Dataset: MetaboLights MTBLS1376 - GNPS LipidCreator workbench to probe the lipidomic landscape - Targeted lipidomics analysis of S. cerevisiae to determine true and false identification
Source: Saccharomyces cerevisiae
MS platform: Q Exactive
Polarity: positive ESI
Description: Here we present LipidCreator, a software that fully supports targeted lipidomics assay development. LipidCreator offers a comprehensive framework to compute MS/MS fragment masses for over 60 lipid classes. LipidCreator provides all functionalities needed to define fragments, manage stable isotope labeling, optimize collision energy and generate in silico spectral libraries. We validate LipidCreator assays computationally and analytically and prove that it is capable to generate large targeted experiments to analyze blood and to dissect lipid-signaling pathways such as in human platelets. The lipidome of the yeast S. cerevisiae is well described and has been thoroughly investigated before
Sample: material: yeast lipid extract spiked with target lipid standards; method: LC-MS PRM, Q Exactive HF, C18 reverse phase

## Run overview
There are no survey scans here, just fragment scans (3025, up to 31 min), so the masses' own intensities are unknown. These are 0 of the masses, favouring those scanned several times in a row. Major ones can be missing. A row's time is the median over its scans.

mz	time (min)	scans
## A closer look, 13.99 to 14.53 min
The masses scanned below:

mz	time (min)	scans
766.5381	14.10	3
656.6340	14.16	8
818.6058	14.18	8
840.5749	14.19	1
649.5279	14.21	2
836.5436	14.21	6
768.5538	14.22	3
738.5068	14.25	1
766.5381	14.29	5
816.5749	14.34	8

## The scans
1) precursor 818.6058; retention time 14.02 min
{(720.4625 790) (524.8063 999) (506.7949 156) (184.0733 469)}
Ion formula probably C48H85NO7P+. Some main peaks are unassigned, so the spectrum may be mixed.

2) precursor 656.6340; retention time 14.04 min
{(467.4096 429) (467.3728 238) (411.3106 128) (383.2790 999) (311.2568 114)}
Reads as inorganic or metal-containing ion. This scan alone may not settle the call. Estimated probability 0.78.

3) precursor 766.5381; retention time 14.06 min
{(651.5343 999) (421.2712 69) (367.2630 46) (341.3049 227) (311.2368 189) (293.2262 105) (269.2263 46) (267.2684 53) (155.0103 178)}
Assigned product ions: 341.3049 C21H41O3+, 311.2368 C22H31O+, 155.0103 C3H8O5P+. Ion formula probably C43H77NO8P+. Estimated probability 0.89.

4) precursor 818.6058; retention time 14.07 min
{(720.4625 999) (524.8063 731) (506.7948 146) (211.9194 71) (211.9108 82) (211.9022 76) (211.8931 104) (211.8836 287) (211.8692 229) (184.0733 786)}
[M+H]+ of PC O-40:7, C48H84NO7P (rule-based lipid annotation).

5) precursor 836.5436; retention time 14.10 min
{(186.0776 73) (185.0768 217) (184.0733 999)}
C46H79NO10P+; most likely C46H78NO10P as [M+H]+. No structure assigned. Estimated probability 0.89. Likely class: Glycerophospholipids.

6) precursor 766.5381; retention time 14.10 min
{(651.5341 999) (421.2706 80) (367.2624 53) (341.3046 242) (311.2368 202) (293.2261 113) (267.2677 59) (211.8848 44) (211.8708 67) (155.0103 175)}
Ion formula probably C43H77NO8P+. Estimated probability 0.89.

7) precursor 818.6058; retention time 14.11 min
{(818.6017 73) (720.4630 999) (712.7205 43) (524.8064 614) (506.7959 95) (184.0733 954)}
Level 3: PC O-40:7 | C48H84NO7P | [M+H]+. Only the total of carbons and double bonds is known.

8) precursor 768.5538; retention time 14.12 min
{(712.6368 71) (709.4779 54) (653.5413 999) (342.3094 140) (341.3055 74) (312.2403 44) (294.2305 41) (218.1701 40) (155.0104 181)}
Composition C43H79NO8P+; not identified further. This scan alone may not settle the call.

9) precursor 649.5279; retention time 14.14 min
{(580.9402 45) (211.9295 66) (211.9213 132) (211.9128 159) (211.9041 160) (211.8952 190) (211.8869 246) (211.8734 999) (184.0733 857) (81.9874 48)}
SM 30:0;O2, C35H73N2O6P, [M+H]+; sphingomyelin by its class-specific fragments.

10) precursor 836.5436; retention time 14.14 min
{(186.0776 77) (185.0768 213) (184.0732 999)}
C46H79NO10P+; most likely C46H78NO10P as [M+H]+. No structure assigned. Estimated probability 0.89. Likely class: Glycerophospholipids.

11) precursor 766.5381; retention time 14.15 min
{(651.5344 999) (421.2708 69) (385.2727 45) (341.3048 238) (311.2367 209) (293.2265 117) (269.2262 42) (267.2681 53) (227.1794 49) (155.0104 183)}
Ion formula probably C43H77NO8P+. Estimated probability 0.89.

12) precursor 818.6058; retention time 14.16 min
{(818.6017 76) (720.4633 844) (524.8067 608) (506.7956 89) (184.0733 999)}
ether phosphatidylcholine; PC O-40:7; C48H84NO7P; [M+H]+.

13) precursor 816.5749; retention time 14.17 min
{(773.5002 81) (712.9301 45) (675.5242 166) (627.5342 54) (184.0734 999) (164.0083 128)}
Tentatively the lipid PS 38:2 (C44H82NO10P, [M+H]+). The call may need more than this one scan. Estimated probability 0.58.

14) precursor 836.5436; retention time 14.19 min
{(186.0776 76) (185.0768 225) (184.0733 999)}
C46H79NO10P+; most likely C46H78NO10P as [M+H]+. No structure assigned. Estimated probability 0.89.

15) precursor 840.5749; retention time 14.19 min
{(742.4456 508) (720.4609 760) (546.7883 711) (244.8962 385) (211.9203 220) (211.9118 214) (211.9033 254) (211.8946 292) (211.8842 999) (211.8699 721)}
Ion formula probably C46H83NO10P+. Some main peaks are unassigned, so the spectrum may be mixed.

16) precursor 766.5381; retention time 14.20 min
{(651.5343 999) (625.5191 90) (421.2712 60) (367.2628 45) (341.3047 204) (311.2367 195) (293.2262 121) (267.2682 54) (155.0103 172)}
Ion formula probably C43H77NO8P+. Estimated probability 0.89.

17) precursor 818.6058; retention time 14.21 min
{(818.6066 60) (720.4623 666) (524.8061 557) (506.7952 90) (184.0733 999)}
[M+H]+ of PC O-40:7, C48H84NO7P (rule-based lipid annotation).

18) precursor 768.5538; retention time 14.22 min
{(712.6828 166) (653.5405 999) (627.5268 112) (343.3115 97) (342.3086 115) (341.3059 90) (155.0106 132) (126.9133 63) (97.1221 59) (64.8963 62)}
Composition C43H79NO8P+; not identified further.

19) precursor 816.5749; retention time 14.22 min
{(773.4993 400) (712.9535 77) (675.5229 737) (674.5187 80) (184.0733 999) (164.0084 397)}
Ion formula probably C44H83NO10P+. The call may need more than this one scan.

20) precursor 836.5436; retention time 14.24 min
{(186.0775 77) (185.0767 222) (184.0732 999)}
C46H79NO10P+; most likely C46H78NO10P as [M+H]+. No structure assigned. Estimated probability 0.89. Likely class: Glycerophospholipids.

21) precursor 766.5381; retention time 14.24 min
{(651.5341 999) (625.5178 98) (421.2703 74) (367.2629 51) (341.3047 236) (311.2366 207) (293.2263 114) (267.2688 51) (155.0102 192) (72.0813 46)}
Peaks explained: 341.3047 C21H41O3+, 311.2366 C22H31O+, 293.2263 C22H29+, 155.0102 C3H8O5P+. Ion formula probably C43H77NO8P+. Estimated probability 0.89. Likely class: Glycerophospholipids.

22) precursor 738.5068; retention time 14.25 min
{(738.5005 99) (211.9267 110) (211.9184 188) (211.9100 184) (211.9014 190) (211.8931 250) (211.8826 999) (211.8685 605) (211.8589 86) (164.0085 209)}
Ion formula probably C41H73NO8P+. Some main peaks are unassigned, so the spectrum may be mixed.

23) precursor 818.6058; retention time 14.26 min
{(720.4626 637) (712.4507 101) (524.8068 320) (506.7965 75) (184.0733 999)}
Level 3: PC O-40:7 | C48H84NO7P | [M+H]+.

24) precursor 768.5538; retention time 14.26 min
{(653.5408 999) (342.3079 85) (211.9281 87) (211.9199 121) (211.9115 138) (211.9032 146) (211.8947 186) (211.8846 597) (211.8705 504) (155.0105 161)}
Ion formula probably C43H79NO8P+. Some main peaks are unassigned, so the spectrum may be mixed.

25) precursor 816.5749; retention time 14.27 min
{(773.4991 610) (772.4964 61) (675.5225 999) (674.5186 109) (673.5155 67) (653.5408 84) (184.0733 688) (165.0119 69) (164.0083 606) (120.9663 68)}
Ion formula probably C44H83NO10P+. This scan alone may not settle the call.

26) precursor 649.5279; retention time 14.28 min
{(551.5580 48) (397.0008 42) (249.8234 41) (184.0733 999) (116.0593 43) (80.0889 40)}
sphingomyelin; SM 30:0;O2; C35H73N2O6P; [M+H]+.

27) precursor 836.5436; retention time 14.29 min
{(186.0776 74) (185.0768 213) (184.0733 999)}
C46H79NO10P+; most likely C46H78NO10P as [M+H]+. No structure assigned. Estimated probability 0.89. Likely class: Glycerophospholipids.

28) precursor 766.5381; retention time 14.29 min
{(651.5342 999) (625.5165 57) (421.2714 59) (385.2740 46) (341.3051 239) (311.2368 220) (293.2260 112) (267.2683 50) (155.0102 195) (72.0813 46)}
Assigned ions: 341.3051 C21H41O3+, 311.2368 C22H31O+, 155.0102 C3H8O5P+. Ion formula probably C43H77NO8P+. Estimated probability 0.89. Likely class: Glycerophospholipids.

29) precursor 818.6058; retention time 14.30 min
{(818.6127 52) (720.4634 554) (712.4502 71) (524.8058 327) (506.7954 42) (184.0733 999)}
Level 3: PC O-40:7 | C48H84NO7P | [M+H]+.

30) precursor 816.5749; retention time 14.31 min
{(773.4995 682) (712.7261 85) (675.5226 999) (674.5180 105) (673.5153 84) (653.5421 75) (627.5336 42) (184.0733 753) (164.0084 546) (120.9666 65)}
Ion formula probably C44H83NO10P+. This scan alone may not settle the call.

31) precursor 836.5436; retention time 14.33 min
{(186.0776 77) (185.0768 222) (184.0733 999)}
C46H79NO10P+; most likely C46H78NO10P as [M+H]+. No structure assigned. Estimated probability 0.96.

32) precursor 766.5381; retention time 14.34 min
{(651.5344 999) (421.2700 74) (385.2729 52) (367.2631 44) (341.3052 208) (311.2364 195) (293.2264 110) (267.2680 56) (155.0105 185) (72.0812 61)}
Fragment formulas: 341.3052 C21H41O3+, 311.2364 C22H31O+, 155.0105 C3H8O5P+. Ion formula probably C43H77NO8P+. Estimated probability 0.89.

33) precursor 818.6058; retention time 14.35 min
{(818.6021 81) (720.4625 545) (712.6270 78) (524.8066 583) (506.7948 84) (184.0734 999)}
Lipid: PC O-40:7 (C48H84NO7P, [M+H]+).

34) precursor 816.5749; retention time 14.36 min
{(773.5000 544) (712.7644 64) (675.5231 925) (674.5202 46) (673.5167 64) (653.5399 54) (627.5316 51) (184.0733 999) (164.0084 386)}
Ion formula probably C44H83NO10P+. This scan alone may not settle the call.

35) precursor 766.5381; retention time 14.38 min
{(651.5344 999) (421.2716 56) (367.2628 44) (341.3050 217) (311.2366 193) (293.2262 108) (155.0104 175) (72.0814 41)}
Fragments: 341.3050 C21H41O3+, 311.2366 C22H31O+. Ion formula probably C43H77NO8P+. Estimated probability 0.89.

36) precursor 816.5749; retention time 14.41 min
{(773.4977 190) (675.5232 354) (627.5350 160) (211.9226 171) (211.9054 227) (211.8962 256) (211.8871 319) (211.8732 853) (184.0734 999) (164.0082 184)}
Tentatively the lipid PC 36:3;O2 (C44H82NO10P, [M+H]+). Some main peaks are unassigned, so the spectrum may be mixed.

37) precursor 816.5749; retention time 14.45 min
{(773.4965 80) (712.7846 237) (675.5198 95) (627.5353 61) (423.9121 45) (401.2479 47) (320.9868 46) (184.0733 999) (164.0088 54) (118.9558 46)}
Probably PC 36:3;O2, C44H82NO10P, as [M+H]+. Estimated probability 0.74.

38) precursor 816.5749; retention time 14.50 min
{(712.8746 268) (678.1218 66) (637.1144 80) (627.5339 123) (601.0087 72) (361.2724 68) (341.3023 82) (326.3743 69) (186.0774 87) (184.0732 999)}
Probably PC 36:3;O2, C44H82NO10P, as [M+H]+. Estimated probability 0.74.

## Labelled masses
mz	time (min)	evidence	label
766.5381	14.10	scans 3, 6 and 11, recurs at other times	tentatively C43H77NO8P+ (perhaps background, or a peak's tail)
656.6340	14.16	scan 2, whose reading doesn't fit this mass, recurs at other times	unknown (perhaps background, or a peak's tail)
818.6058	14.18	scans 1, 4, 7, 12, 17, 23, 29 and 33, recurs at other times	PC O-40:7, C48H84NO7P [M+H]+ (perhaps background, or a peak's tail)
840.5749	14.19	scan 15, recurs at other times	tentatively C46H83NO10P+ (the spectrum may be mixed) (perhaps background, or a peak's tail)
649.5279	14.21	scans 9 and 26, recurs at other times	SM 30:0;O2, C35H73N2O6P [M+H]+ (perhaps background, or a peak's tail)
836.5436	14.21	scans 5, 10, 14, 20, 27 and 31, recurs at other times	probably C46H78NO10P [M+H]+ (perhaps background, or a peak's tail)
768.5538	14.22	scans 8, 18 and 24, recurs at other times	probably C43H79NO8P+ (perhaps background, or a peak's tail)
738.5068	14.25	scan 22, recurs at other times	tentatively C41H73NO8P+ (the spectrum may be mixed) (perhaps background, or a peak's tail)
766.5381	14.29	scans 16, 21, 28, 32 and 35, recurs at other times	tentatively C43H77NO8P+ (perhaps background, or a peak's tail)
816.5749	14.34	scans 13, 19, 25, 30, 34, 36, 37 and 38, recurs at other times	likely PC 36:3;O2, C44H82NO10P [M+H]+ (perhaps background, or a peak's tail)